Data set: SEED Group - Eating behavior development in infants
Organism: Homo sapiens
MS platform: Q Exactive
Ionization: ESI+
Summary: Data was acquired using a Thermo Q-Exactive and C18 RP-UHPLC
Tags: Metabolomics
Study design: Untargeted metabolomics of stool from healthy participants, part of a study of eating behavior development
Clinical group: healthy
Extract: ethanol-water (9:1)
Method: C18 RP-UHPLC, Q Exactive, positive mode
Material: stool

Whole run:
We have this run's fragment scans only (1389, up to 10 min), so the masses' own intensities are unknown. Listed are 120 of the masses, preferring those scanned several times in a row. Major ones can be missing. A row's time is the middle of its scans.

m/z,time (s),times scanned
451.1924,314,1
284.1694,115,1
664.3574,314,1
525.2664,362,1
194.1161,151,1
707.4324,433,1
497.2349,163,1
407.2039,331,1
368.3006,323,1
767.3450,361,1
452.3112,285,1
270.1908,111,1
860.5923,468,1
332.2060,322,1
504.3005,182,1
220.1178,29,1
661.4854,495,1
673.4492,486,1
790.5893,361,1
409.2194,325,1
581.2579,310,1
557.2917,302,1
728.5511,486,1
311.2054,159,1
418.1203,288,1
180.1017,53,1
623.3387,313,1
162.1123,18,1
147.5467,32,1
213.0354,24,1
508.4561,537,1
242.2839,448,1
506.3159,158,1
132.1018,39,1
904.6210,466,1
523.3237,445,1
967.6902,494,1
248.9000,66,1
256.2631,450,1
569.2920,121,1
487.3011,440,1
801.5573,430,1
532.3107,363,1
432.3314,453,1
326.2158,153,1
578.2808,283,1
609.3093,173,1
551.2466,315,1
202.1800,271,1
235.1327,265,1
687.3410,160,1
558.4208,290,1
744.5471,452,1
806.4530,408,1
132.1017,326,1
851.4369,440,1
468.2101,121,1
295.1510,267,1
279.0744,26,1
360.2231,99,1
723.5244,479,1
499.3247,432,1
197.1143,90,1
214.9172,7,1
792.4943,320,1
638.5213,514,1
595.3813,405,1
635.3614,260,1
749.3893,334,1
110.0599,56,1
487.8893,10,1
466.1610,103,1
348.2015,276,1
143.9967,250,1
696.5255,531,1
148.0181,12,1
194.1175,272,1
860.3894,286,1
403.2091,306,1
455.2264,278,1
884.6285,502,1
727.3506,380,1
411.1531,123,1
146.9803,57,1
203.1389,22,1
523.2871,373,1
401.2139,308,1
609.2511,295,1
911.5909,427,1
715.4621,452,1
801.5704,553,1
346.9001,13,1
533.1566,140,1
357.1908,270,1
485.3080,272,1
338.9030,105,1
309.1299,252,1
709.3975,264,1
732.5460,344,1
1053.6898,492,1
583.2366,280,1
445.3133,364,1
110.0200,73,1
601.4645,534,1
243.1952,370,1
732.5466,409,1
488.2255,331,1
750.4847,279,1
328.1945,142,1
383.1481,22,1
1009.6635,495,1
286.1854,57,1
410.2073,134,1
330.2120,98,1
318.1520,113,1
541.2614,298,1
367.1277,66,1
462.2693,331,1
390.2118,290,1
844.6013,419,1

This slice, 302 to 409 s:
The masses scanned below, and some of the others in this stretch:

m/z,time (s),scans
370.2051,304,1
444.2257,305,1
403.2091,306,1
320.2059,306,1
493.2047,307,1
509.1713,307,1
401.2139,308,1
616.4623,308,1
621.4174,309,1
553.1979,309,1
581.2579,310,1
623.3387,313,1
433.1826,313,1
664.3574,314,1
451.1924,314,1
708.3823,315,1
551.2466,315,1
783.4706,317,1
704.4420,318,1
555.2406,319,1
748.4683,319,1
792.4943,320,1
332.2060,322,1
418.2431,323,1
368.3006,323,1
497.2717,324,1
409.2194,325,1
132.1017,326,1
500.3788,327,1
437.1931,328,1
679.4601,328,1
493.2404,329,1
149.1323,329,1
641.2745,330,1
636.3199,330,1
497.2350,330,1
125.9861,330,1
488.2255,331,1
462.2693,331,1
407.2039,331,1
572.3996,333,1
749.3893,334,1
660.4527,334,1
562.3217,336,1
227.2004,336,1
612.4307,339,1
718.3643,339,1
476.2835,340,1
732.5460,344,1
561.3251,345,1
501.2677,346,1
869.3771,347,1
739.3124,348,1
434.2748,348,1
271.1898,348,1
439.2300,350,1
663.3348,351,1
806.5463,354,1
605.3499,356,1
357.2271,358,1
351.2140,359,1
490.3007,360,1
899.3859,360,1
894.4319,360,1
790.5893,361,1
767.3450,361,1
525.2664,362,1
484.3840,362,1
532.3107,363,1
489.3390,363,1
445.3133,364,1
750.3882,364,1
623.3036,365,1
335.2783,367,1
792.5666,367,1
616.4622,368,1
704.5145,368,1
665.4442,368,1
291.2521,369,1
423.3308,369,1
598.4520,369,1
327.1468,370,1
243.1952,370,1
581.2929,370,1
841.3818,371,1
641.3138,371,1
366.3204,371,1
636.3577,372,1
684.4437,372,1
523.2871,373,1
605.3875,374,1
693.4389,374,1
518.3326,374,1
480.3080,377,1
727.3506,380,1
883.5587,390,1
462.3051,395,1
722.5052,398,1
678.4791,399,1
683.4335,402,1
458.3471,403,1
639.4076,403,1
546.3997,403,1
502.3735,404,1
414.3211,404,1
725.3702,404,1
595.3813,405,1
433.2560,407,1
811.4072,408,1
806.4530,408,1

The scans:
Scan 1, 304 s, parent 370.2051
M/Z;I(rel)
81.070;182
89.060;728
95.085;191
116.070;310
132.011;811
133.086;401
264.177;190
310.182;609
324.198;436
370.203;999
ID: Likely formula C19H31NO4S ([M+H]+, ion C19H32NO4S+). Estimated probability 0.86.
Assigned peaks: m/z 370.203 precursor; m/z 324.198 C18H30NO2S+ (loss of CH2O2); m/z 310.182 C17H28NO2S+ (loss of C2H4O2); m/z 264.177 C16H26NS+ (loss of C3H6O4); m/z 132.011 C4H6NO2S+; m/z 116.070 C5H10NO2+; m/z 95.085 C7H11+; m/z 81.070 C6H9+

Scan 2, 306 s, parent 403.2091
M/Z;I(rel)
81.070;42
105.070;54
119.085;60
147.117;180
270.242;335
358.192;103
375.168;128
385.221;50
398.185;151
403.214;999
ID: Small ions: 147.117 C11H15+, 119.085 C9H11+, 105.070 C8H9+, 81.070 C6H9+.

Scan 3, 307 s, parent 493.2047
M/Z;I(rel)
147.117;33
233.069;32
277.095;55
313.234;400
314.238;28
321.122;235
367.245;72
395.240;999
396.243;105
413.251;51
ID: Best ion formula, uncertain: C20H38NaO10S+. Estimated probability 0.51.
Assigned peaks: m/z 413.251 C20H38NaO7+ (loss of SO3); m/z 395.240 C20H36NaO6+ (loss of H2O4S); m/z 367.245 C19H36NaO5+ (loss of CH2O5S); m/z 313.234 C16H34NaO4+ (loss of C4H4O6S)

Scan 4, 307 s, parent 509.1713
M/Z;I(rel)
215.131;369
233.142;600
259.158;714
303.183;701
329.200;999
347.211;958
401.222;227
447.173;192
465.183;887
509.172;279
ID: Neutral losses: CO2 to 465.183.

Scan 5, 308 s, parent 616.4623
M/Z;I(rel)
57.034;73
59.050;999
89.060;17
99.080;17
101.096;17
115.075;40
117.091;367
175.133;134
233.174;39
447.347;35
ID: [M+NH4]+ of C30H62O11, probably PPG (10), CC(O)COC(C)COC(C)COC(C)COC(C)COC(C)COC(C)COC(C)COC(C)COC(C)CO. Estimated probability 0.81. Likely class: Organooxygen compounds.
Assigned peaks: m/z 175.133 C9H19O3+; m/z 117.091 C6H13O2+; m/z 115.075 C6H11O2+; m/z 59.050 C3H7O+; m/z 57.034 C3H5O+
Candidates for C30H62O11 [M+NH4]+, with the chance of each: PPG (10), CC(O)COC(C)COC(C)COC(C)COC(C)COC(C)COC(C)COC(C)COC(C)COC(C)CO (0.81); CC(O)COC(C)COC(C)COC(C)COC(C)COCC(C)OCC(C)OCC(C)OCC(C)OCC(C)O (0.06); not listed (0.13)

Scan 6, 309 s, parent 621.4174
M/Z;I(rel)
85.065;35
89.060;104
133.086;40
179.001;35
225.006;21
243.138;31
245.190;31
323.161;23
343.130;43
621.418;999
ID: Appears at about the same time as scan 5, and together they fit one molecule, C30H62O11, as [M+NH4]+ there and [M+Na]+ here. Going by this scan only: Tentatively CCCCCCCCCCOCCOCCOCCOCCOCCOCCOCCOCCOCCOCCO or a related isomer (C30H62O11, [M+Na]+). This scan alone may not settle the call. Estimated probability 0.62.
Assigned peaks: m/z 621.418 precursor; m/z 245.190 C17H25O+; m/z 243.138 C16H19O2+; m/z 89.060 C4H9O2+; m/z 85.065 C5H9O+

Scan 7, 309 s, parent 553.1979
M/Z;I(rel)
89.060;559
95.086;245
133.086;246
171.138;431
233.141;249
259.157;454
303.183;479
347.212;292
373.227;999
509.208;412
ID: Neutral losses: CO2 to 509.208. Small ions: 171.138 C10H19O2+, 95.086 C7H11+, 89.060 C4H9O2+. Possible markers: 89.060 (polyethylene glycol unit).

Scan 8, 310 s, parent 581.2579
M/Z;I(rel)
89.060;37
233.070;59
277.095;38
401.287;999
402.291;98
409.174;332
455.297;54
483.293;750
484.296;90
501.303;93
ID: Best ion formula, uncertain: C24H46NaO12S+. Estimated probability 0.74.
Assigned peaks: m/z 501.303 C24H46NaO9+ (loss of SO3); m/z 483.293 C24H44NaO8+ (loss of H2O4S); m/z 455.297 C23H44NaO7+ (loss of CH2O5S); m/z 401.287 C20H42NaO6+ (loss of C4H4O6S)

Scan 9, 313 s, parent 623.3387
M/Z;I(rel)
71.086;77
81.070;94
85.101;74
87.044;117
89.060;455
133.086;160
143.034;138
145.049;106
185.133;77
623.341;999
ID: Candidate ion formulas, none certain: C33H51O11+, score 0.10. Small ions: 89.060 C4H9O2+, 87.044 C4H7O2+, 85.101 C6H13+, 81.070 C6H9+, 71.086 C5H11+. Possible markers: 89.060 (polyethylene glycol unit).

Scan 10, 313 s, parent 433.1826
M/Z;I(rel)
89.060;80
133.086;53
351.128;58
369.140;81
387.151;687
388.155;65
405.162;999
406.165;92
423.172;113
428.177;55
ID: Small ions: 89.060 C4H9O2+.

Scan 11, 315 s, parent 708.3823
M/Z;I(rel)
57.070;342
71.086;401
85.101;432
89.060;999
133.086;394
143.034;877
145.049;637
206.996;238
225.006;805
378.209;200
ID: Small ions: 89.060 C4H9O2+, 85.101 C6H13+, 71.086 C5H11+, 57.070 C4H9+. Possible markers: 89.060 (polyethylene glycol unit).

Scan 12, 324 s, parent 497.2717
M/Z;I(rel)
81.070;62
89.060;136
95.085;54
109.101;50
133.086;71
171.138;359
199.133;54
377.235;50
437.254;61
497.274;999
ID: Likely formula C24H42O9 ([M+Na]+, ion C24H42NaO9+). This scan alone may not settle the call. Estimated probability 0.92.
Assigned peaks: m/z 497.274 precursor; m/z 437.254 C24H37O7+; m/z 199.133 C11H19O3+; m/z 171.138 C10H19O2+; m/z 109.101 C8H13+; m/z 95.085 C7H11+; m/z 89.060 C4H9O2+; m/z 81.070 C6H9+

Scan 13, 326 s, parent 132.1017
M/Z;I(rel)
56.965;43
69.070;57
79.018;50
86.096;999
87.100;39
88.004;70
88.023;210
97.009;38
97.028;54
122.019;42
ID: Tentatively Leucine, CC(C)CC(N)C(=O)O or a related isomer (C6H13NO2, [M+H]+). Estimated probability 0.50.
Assigned peaks: m/z 86.096 C5H12N+ (loss of CH2O2); m/z 69.070 C5H9+ (loss of CH5NO2)

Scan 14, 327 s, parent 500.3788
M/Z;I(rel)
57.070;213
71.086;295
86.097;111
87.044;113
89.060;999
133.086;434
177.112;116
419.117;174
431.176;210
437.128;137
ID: Tentatively CCCCCCCCOCCOCCOCCOCCOCCOCCOCCOCCO or a related isomer (C24H50O9, [M+NH4]+). Estimated probability 0.50. Likely class: Organooxygen compounds.
Assigned peaks: m/z 89.060 C4H9O2+; m/z 87.044 C4H7O2+; m/z 71.086 C5H11+; m/z 57.070 C4H9+
Candidates for C24H50O9 [M+NH4]+, with the chance of each: CCCCCCCCOCCOCCOCCOCCOCCOCCOCCOCCO (0.32); not listed (0.68)

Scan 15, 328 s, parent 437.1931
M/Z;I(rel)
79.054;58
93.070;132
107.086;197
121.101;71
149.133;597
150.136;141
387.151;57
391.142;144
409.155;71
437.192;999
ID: Small ions: 149.133 C11H17+, 121.101 C9H13+, 107.086 C8H11+, 93.070 C7H9+, 79.054 C6H7+.

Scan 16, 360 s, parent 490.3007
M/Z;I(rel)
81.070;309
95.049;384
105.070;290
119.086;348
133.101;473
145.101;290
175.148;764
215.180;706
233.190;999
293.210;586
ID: Likely formula C24H40O9 ([M+NH4]+, ion C24H44NO9+). Estimated probability 0.86.
Assigned peaks: m/z 293.210 C18H29O3+ (loss of C6H15NO6); m/z 233.190 C16H25O+; m/z 215.180 C16H23+; m/z 175.148 C13H19+; m/z 145.101 C11H13+; m/z 119.086 C9H11+; m/z 105.070 C8H9+; m/z 95.049 C6H7O+; m/z 81.070 C6H9+

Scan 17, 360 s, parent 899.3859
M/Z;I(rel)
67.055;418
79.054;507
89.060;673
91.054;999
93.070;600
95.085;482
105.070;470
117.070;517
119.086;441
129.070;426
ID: Small ions: 129.070 C10H9+, 119.086 C9H11+, 117.070 C9H9+, 105.070 C8H9+, 95.085 C7H11+, 93.070 C7H9+, 91.054 C7H7+, 89.060 C4H9O2+, 79.054 C6H7+, 67.055 C5H7+. Possible markers: 91.054 (benzyl or tropylium), 89.060 (polyethylene glycol unit).

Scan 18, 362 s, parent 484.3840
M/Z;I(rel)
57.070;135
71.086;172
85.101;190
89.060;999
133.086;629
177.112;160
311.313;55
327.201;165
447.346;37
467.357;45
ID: Tentatively CCCCCCCCCCOCCOCCOCCOCCOCCOCCOCCO or a related isomer (C24H50O8, [M+NH4]+). Estimated probability 0.67.
Assigned peaks: m/z 467.357 C24H51O8+ (loss of NH3); m/z 327.201 C14H31O8+ (loss of C10H23N); m/z 89.060 C4H9O2+; m/z 85.101 C6H13+; m/z 71.086 C5H11+; m/z 57.070 C4H9+

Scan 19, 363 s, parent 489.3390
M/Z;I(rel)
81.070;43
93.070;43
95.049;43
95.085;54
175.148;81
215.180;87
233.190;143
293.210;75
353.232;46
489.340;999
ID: Comes out with scan 18, and the two masses fit one molecule, C24H50O8, as [M+NH4]+ there and [M+Na]+ here. Tentatively CCCCCCCCCCOCCOCCOCCOCCOCCOCCOCCO or a related isomer (C24H50O8, [M+Na]+). Another ion of the same compound would help confirm this. Estimated probability 0.62.
Assigned peaks: m/z 489.340 precursor; m/z 233.190 C16H25O+; m/z 215.180 C16H23+; m/z 175.148 C13H19+; m/z 95.085 C7H11+; m/z 95.049 C6H7O+; m/z 93.070 C7H9+; m/z 81.070 C6H9+

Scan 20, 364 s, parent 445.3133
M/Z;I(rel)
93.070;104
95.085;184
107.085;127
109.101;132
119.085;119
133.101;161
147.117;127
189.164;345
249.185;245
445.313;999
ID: Small ions: 147.117 C11H15+, 119.085 C9H11+, 109.101 C8H13+, 107.085 C8H11+, 95.085 C7H11+, 93.070 C7H9+.

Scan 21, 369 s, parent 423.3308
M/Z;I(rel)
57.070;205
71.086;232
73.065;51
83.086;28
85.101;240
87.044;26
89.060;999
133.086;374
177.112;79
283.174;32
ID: Tentatively CCCCCCCCCCOCCOCCOCCOCCOCCOCCO or a related isomer (C22H46O7, [M+H]+). Estimated probability 0.60.
Assigned peaks: m/z 89.060 C4H9O2+; m/z 85.101 C6H13+; m/z 73.065 C4H9O+; m/z 71.086 C5H11+; m/z 57.070 C4H9+

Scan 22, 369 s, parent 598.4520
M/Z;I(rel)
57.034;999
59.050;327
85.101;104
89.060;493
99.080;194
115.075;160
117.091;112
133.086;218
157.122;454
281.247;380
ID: Likely formula C30H60O10 ([M+NH4]+, ion C30H64NO10+). Estimated probability 0.81.
Assigned peaks: m/z 281.247 C18H33O2+; m/z 157.122 C9H17O2+; m/z 117.091 C6H13O2+; m/z 115.075 C6H11O2+; m/z 99.080 C6H11O+; m/z 89.060 C4H9O2+; m/z 85.101 C6H13+; m/z 59.050 C3H7O+; m/z 57.034 C3H5O+
Candidates for C30H60O10 [M+NH4]+, with the chance of each: C=CCOCC(C)OCC(C)OCC(C)OCC(C)OCC(C)OCC(C)OCC(C)OCC(C)OCC(C)O (in silico) (0.07); C=CCOC(C)COC(C)COC(C)COC(C)COC(C)COC(C)COC(C)COC(C)COC(C)CO (in silico) (0.04); not listed (0.89)

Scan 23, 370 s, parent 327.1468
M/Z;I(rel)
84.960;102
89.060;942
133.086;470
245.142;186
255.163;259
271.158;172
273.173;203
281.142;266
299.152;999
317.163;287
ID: Neutral losses: CO to 299.152, CH2O2 to 281.142. Small ions: 89.060 C4H9O2+. Possible markers: 89.060 (polyethylene glycol unit).

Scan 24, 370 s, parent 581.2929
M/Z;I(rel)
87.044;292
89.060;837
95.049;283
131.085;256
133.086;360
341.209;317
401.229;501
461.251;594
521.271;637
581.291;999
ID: Best ion formula, uncertain: C28H46NaO11+. Another ion of the same compound would help confirm this. Estimated probability 0.58.
Assigned peaks: m/z 581.291 precursor; m/z 521.271 C26H42NaO9+ (loss of C2H4O2); m/z 401.229 C22H34NaO5+ (loss of C6H12O6); m/z 341.209 C20H30NaO3+; m/z 131.085 C10H11+; m/z 95.049 C6H7O+; m/z 89.060 C4H9O2+; m/z 87.044 C4H7O2+

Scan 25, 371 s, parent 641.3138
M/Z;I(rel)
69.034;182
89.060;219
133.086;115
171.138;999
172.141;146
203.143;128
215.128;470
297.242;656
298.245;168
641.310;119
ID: Candidate ion formulas, none certain: C32H49O13+, score 0.18. Small ions: 89.060 C4H9O2+, 69.034 C4H5O+. Possible markers: 89.060 (polyethylene glycol unit).

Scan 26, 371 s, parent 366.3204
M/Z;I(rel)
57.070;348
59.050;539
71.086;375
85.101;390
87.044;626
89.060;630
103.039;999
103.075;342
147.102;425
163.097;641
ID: Likely formula C19H40O5 ([M+NH4]+, ion C19H44NO5+). This scan alone may not settle the call. Estimated probability 0.72.
Assigned peaks: m/z 163.097 C7H15O4+; m/z 147.102 C7H15O3+; m/z 103.075 C5H11O2+; m/z 103.039 C4H7O3+; m/z 87.044 C4H7O2+; m/z 85.101 C6H13+; m/z 71.086 C5H11+; m/z 59.050 C3H7O+; m/z 57.070 C4H9+

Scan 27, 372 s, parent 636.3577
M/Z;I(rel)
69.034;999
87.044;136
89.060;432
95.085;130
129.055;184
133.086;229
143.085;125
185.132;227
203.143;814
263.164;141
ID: Candidate ion formulas, none certain: C30H54NO13+, score 0.73. The first would be C30H50O13 as [M+NH4]+. Assuming C30H54NO13+: fragment formulas: 263.164 C16H23O3+, 203.143 C14H19O+, 185.132 C14H17+, 143.085 C11H11+, 129.055 C6H9O3+, 95.085 C7H11+, 89.060 C4H9O2+, 87.044 C4H7O2+, 69.034 C4H5O+.

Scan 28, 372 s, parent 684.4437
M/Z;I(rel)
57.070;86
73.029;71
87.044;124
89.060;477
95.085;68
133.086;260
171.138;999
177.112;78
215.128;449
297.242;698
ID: Candidate ion formulas, none certain: C33H67NO11P+, score 0.38; C38H63NNaO8+, score 0.08. Small ions: 95.085 C7H11+, 89.060 C4H9O2+, 87.044 C4H7O2+, 73.029 C3H5O2+, 57.070 C4H9+. Possible markers: 89.060 (polyethylene glycol unit).

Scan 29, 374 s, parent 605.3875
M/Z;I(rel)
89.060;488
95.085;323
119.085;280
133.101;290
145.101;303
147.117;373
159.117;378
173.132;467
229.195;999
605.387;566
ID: Best ion formula, uncertain: C29H58NaO11+. Another ion of the same compound would help confirm this. Estimated probability 0.71.
Assigned peaks: m/z 605.387 precursor; m/z 229.195 C17H25+; m/z 173.132 C13H17+; m/z 159.117 C12H15+; m/z 147.117 C11H15+; m/z 145.101 C11H13+; m/z 119.085 C9H11+; m/z 95.085 C7H11+; m/z 89.060 C4H9O2+

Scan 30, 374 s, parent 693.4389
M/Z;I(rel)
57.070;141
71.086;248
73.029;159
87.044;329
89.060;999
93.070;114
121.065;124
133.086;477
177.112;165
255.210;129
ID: Likely formula C33H66O13 ([M+Na]+, ion C33H66NaO13+). Another ion of the same compound would help confirm this. Estimated probability 0.78.
Assigned peaks: m/z 255.210 C19H27+; m/z 121.065 C8H9O+; m/z 93.070 C7H9+; m/z 89.060 C4H9O2+; m/z 87.044 C4H7O2+; m/z 73.029 C3H5O2+; m/z 71.086 C5H11+; m/z 57.070 C4H9+

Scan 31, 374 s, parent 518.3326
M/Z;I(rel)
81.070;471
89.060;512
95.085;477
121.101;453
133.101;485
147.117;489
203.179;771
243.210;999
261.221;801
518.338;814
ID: Candidate ion formulas, none certain: C26H48NO9+, score 0.67. Assuming C26H48NO9+: fragment formulas: 261.221 C18H29O+, 243.210 C18H27+, 203.179 C15H23+, 147.117 C11H15+, 121.101 C9H13+, 95.085 C7H11+, 89.060 C4H9O2+, 81.070 C6H9+.

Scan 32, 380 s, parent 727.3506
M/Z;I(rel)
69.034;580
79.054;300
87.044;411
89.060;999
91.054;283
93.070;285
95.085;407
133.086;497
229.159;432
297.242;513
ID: Candidate ion formulas, none certain: C36H55O15+, score 0.34; C31H55N2O17+, score 0.10. Small ions: 95.085 C7H11+, 93.070 C7H9+, 91.054 C7H7+, 89.060 C4H9O2+, 87.044 C4H7O2+, 79.054 C6H7+, 69.034 C4H5O+. Possible markers: 91.054 (benzyl or tropylium), 89.060 (polyethylene glycol unit).

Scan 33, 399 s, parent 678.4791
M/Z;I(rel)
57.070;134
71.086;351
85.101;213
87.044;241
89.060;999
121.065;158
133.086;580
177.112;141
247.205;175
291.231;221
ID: Tentatively CCCCCCCCCc1ccc(OCCOCCOCCOCCOCCOCCOCCOCCOCCOCCO)cc1 or a related isomer (C35H64O11, [M+NH4]+). Estimated probability 0.52.
Assigned peaks: m/z 291.231 C19H31O2+; m/z 247.205 C17H27O+; m/z 121.065 C8H9O+; m/z 89.060 C4H9O2+; m/z 87.044 C4H7O2+; m/z 85.101 C6H13+; m/z 71.086 C5H11+; m/z 57.070 C4H9+
Candidates for C35H64O11 [M+NH4]+, with the chance of each: CCCCCCCCCc1ccc(OCCOCCOCCOCCOCCOCCOCCOCCOCCOCCO)cc1 (0.18); CCCCCCC(C)(C)c1ccc(OCCOCCOCCOCCOCCOCCOCCOCCOCCOCCO)cc1 (0.14); CC(C)CC(C)CC(C)c1ccc(OCCOCCOCCOCCOCCOCCOCCOCCOCCOCCO)cc1 (0.06); not listed (0.62)

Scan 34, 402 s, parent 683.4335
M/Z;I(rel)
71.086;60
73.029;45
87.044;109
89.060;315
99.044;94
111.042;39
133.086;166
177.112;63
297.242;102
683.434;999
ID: Elutes with scan 33, and the two masses fit one molecule, C35H64O11, as [M+NH4]+ there and [M+Na]+ here. So this ion is probably C35H64NaO11+.
Assigned peaks: m/z 683.434 precursor; m/z 297.242 C18H33O3+; m/z 111.042 C4H8NaO2+; m/z 99.044 C5H7O2+; m/z 89.060 C4H9O2+; m/z 87.044 C4H7O2+; m/z 73.029 C3H5O2+; m/z 71.086 C5H11+
Candidates for C35H64O11 [M+Na]+, with the chance of each: CCCCCCC(C)(C)c1ccc(OCCOCCOCCOCCOCCOCCOCCOCCOCCOCCO)cc1 (0.10); CCCCCCCCCc1ccc(OCCOCCOCCOCCOCCOCCOCCOCCOCCOCCO)cc1 (0.05); not listed (0.85)

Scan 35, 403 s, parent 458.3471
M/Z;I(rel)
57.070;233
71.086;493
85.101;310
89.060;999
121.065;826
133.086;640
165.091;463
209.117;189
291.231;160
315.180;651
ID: Likely formula C25H44O6 ([M+NH4]+, ion C25H48NO6+). Estimated probability 0.98.
Assigned peaks: m/z 315.180 C16H27O6+ (loss of C9H21N); m/z 209.117 C12H17O3+; m/z 165.091 C10H13O2+; m/z 121.065 C8H9O+; m/z 85.101 C6H13+; m/z 71.086 C5H11+; m/z 57.070 C4H9+
Candidates for C25H44O6 [M+NH4]+, with the chance of each: CCCCCCC(C)(C)c1ccc(OCCOCCOCCOCCOCCO)cc1 (0.28); CCCCCCCCCc1ccc(OCCOCCOCCOCCOCCO)cc1 (0.14); not listed (0.58)

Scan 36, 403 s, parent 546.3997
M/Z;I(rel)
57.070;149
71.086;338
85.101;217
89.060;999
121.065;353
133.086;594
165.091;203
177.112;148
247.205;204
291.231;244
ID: Tentatively CCCCCCCCCc1ccc(OCCOCCOCCOCCOCCOCCOCCO)cc1 or a related isomer (C29H52O8, [M+NH4]+). Estimated probability 0.52. Likely class: Benzene and substituted derivatives.
Assigned peaks: m/z 291.231 C19H31O2+; m/z 247.205 C17H27O+; m/z 165.091 C10H13O2+; m/z 121.065 C8H9O+; m/z 85.101 C6H13+; m/z 71.086 C5H11+; m/z 57.070 C4H9+
Candidates for C29H52O8 [M+NH4]+, with the chance of each: CCCCCCCCCc1ccc(OCCOCCOCCOCCOCCOCCOCCO)cc1 (0.22); CCCCCCC(C)(C)c1ccc(OCCOCCOCCOCCOCCOCCOCCO)cc1 (0.18); not listed (0.60)

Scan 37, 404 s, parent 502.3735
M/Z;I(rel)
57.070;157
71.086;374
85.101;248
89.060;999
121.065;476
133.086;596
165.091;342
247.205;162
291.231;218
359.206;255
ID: Likely formula C27H48O7 ([M+NH4]+, ion C27H52NO7+). Estimated probability 0.99.
Assigned peaks: m/z 359.206 C18H31O7+ (loss of C9H21N); m/z 247.205 C17H27O+; m/z 165.091 C10H13O2+; m/z 121.065 C8H9O+; m/z 85.101 C6H13+; m/z 71.086 C5H11+; m/z 57.070 C4H9+
Candidates for C27H48O7 [M+NH4]+, with the chance of each: CCCCCCC(C)(C)c1ccc(OCCOCCOCCOCCOCCOCCO)cc1 (0.21); CCCCCCCCCc1ccc(OCCOCCOCCOCCOCCOCCO)cc1 (0.14); not listed (0.65)

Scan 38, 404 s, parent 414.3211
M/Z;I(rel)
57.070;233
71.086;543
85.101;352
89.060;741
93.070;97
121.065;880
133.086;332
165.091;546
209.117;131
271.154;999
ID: Tentatively nonoxynol 4, CCCCCCCCCc1ccc(OCCOCCOCCOCCO)cc1 or a related isomer (C23H40O5, [M+NH4]+). Estimated probability 0.51.
Assigned peaks: m/z 271.154 C14H23O5+ (loss of C9H21N); m/z 209.117 C12H17O3+; m/z 165.091 C10H13O2+; m/z 121.065 C8H9O+; m/z 93.070 C7H9+; m/z 85.101 C6H13+; m/z 71.086 C5H11+; m/z 57.070 C4H9+

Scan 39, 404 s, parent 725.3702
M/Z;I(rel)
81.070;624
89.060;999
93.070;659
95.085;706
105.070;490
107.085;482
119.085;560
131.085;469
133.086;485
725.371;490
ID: Candidate ion formulas, none certain: C35H58NaO14+, score 0.21. Small ions: 131.085 C10H11+, 119.085 C9H11+, 107.085 C8H11+, 105.070 C8H9+, 95.085 C7H11+, 93.070 C7H9+, 89.060 C4H9O2+, 81.070 C6H9+. Possible markers: 89.060 (polyethylene glycol unit).

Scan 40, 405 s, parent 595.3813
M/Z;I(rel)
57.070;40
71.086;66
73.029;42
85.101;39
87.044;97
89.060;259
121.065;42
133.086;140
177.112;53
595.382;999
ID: [M+Na]+ of C31H56O9, probably CCCCCCCCCc1ccc(OCCOCCOCCOCCOCCOCCOCCOCCO)cc1. Estimated probability 0.72.
Assigned peaks: m/z 595.382 precursor; m/z 121.065 C8H9O+; m/z 87.044 C4H7O2+; m/z 85.101 C6H13+ (piece *CCCCCC); m/z 73.029 C3H5O2+; m/z 71.086 C5H11+ (piece *CCCCC); m/z 57.070 C4H9+ (piece *CCCC)
Candidates for C31H56O9 [M+Na]+, with the chance of each: CCCCCCCCCc1ccc(OCCOCCOCCOCCOCCOCCOCCOCCO)cc1 (0.72); not listed (0.28)

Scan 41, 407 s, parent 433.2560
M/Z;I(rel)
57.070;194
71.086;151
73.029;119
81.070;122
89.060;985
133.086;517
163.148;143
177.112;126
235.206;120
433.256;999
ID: Best ion formula, uncertain: C23H38NaO6+. Another ion of the same compound would help confirm this. Estimated probability 0.61.
Assigned peaks: m/z 433.256 precursor; m/z 235.206 C16H27O+ (loss of C7H11NaO5); m/z 163.148 C12H19+; m/z 81.070 C6H9+; m/z 73.029 C3H5O2+; m/z 71.086 C5H11+; m/z 57.070 C4H9+

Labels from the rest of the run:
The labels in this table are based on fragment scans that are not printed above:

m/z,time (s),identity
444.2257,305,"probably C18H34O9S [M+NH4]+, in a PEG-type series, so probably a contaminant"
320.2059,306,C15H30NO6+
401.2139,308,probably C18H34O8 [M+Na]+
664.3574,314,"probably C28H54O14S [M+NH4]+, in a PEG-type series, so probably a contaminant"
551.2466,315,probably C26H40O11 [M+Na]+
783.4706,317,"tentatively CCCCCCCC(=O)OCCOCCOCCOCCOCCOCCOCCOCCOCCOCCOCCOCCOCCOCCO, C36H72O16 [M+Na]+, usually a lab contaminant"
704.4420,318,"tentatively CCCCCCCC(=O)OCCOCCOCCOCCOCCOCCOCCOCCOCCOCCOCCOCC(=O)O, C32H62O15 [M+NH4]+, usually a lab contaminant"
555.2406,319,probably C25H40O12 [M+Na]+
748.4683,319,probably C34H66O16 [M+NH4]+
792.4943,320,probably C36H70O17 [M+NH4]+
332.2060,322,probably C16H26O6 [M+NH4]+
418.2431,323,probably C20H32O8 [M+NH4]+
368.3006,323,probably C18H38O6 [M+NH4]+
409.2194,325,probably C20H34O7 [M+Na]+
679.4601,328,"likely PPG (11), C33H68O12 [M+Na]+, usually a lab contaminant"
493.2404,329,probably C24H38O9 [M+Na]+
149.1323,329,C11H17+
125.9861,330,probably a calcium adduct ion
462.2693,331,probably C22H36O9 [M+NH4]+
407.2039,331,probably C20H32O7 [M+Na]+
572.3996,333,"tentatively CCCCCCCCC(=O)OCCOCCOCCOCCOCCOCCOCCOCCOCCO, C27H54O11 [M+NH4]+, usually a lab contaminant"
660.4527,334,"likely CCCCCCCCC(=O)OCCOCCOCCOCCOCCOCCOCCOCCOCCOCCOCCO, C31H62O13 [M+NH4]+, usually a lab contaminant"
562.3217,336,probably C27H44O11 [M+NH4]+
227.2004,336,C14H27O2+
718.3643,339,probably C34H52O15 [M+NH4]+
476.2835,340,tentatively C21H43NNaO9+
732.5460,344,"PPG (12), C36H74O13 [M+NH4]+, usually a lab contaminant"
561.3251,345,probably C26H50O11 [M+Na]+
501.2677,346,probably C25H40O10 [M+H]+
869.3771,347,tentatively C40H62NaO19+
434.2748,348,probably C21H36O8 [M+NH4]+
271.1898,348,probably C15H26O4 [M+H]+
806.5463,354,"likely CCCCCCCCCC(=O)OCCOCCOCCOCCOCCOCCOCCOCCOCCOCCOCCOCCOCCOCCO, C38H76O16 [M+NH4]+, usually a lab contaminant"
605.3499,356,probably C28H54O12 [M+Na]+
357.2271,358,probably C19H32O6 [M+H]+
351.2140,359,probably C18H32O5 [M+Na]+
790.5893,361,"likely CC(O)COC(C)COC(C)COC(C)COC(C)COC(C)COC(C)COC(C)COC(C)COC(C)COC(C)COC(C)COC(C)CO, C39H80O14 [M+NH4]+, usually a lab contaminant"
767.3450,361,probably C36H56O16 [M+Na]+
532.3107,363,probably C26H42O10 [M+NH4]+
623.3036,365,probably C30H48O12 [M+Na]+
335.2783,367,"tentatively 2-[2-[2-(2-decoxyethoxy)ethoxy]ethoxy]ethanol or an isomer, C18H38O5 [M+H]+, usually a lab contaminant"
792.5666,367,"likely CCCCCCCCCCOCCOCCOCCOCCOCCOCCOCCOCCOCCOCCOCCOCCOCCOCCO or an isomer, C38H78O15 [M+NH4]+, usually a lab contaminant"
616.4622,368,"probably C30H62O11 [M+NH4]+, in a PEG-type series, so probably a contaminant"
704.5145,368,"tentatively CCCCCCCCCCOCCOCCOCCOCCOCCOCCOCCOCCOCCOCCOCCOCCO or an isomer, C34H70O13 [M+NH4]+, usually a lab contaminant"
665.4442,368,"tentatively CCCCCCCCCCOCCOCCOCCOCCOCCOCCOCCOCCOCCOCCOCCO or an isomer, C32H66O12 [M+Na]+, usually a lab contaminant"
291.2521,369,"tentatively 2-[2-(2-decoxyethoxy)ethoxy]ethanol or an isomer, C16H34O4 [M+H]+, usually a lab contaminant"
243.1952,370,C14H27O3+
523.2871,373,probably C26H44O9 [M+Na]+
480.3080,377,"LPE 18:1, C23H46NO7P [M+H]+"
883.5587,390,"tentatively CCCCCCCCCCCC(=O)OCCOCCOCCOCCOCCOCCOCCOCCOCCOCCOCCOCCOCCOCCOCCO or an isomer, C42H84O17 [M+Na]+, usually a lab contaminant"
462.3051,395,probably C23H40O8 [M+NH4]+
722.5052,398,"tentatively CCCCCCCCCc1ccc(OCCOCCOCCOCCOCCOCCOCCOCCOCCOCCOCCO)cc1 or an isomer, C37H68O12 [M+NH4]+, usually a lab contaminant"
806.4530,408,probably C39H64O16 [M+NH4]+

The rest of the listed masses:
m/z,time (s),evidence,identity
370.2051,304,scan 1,probably C19H31NO4S [M+H]+
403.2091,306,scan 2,no label
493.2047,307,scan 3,tentatively C20H38NaO10S+
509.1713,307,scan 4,no label
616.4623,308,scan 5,"likely PPG (10), C30H62O11 [M+NH4]+, usually a lab contaminant"
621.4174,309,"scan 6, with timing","tentatively CCCCCCCCCCOCCOCCOCCOCCOCCOCCOCCOCCOCCOCCO or an isomer, C30H62O11 [M+Na]+, usually a lab contaminant, though it may just be [M+Na]+ of the molecule that gives 616.4623 (likely PPG (10)), usually a lab contaminant"
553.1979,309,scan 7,no label
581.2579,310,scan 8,tentatively C24H46NaO12S+
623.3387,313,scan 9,no label
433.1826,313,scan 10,no label
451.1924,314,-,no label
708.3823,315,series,"probably a PEG-type polymer or detergent, in a series 44.026 Da apart in neutral mass"
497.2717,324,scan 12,probably C24H42O9 [M+Na]+
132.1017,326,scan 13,"tentatively Leucine or an isomer, C6H13NO2 [M+H]+"
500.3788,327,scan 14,"tentatively CCCCCCCCOCCOCCOCCOCCOCCOCCOCCOCCO or an isomer, C24H50O9 [M+NH4]+, usually a lab contaminant"
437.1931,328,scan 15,no label
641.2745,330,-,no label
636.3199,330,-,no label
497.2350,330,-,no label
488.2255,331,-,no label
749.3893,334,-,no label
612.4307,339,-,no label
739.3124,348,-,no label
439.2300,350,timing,probably [M+Na]+ of the molecule that gives 434.2748 (C21H36O8)
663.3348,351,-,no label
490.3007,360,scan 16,probably C24H40O9 [M+NH4]+
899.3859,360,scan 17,no label
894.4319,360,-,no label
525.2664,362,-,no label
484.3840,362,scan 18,"tentatively CCCCCCCCCCOCCOCCOCCOCCOCCOCCOCCO or an isomer, C24H50O8 [M+NH4]+, usually a lab contaminant"
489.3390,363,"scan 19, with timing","probably [M+Na]+ of the molecule that gives 484.3840 (tentatively CCCCCCCCCCOCCOCCOCCOCCOCCOCCOCCO or an isomer), usually a lab contaminant"
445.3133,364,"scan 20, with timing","probably [M+Na]+ of the molecule that gives 423.3308 (tentatively CCCCCCCCCCOCCOCCOCCOCCOCCOCCO or an isomer), usually a lab contaminant"
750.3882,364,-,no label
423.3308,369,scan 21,"tentatively CCCCCCCCCCOCCOCCOCCOCCOCCOCCO or an isomer, C22H46O7 [M+H]+, usually a lab contaminant"
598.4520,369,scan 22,probably C30H60O10 [M+NH4]+
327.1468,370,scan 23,no label
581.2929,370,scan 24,tentatively C28H46NaO11+
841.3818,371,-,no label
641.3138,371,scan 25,no label
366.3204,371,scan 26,probably C19H40O5 [M+NH4]+
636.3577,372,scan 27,no label
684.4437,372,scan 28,no label
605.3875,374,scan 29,tentatively C29H58NaO11+
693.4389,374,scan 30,probably C33H66O13 [M+Na]+
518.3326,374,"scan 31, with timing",probably [M+NH4]+ of the molecule that gives 523.2871 (C26H44O9)
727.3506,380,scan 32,no label
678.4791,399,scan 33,"tentatively CCCCCCCCCc1ccc(OCCOCCOCCOCCOCCOCCOCCOCCOCCOCCO)cc1 or an isomer, C35H64O11 [M+NH4]+, usually a lab contaminant"
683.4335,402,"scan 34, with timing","probably [M+Na]+ of the molecule that gives 678.4791 (C35H64O11), usually a lab contaminant"
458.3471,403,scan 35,"probably C25H44O6 [M+NH4]+, in a PEG-type series, so probably a contaminant"
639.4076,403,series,"probably a PEG-type polymer or detergent, in a series 44.026 Da apart in neutral mass"
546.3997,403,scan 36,"tentatively CCCCCCCCCc1ccc(OCCOCCOCCOCCOCCOCCOCCO)cc1 or an isomer, C29H52O8 [M+NH4]+, usually a lab contaminant"
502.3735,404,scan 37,"probably C27H48O7 [M+NH4]+, in a PEG-type series, so probably a contaminant"
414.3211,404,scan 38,"tentatively nonoxynol 4 or an isomer, C23H40O5 [M+NH4]+, usually a lab contaminant"
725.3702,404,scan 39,no label
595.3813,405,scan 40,"likely CCCCCCCCCc1ccc(OCCOCCOCCOCCOCCOCCOCCOCCO)cc1, C31H56O9 [M+Na]+, usually a lab contaminant"
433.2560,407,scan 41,tentatively C23H38NaO6+
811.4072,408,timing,probably [M+Na]+ of the molecule that gives 806.4530 (C39H64O16)

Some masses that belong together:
- At 348 s, 2 masses probably come from one molecule, C21H36O8: 434.2748 [M+NH4]+ and 439.2300 [M+Na]+.
- At 362 s, 2 masses probably come from one molecule, tentatively CCCCCCCCCCOCCOCCOCCOCCOCCOCCOCCO or an isomer (C24H50O8), usually a lab contaminant: 484.3840 [M+NH4]+ and 489.3390 [M+Na]+.
- At 369 s, 2 masses probably come from one molecule, tentatively CCCCCCCCCCOCCOCCOCCOCCOCCOCCO or an isomer (C22H46O7), usually a lab contaminant: 423.3308 [M+H]+ and 445.3133 [M+Na]+.
- At 373 s, 2 masses probably come from one molecule, C26H44O9: 523.2871 [M+Na]+ and 518.3326 [M+NH4]+.
- At 399 s, 2 masses probably come from one molecule, tentatively CCCCCCCCCc1ccc(OCCOCCOCCOCCOCCOCCOCCOCCOCCOCCO)cc1 or an isomer (C35H64O11), usually a lab contaminant: 678.4791 [M+NH4]+ and 683.4335 [M+Na]+.
- At 408 s, 2 masses probably come from one molecule, C39H64O16: 806.4530 [M+NH4]+ and 811.4072 [M+Na]+.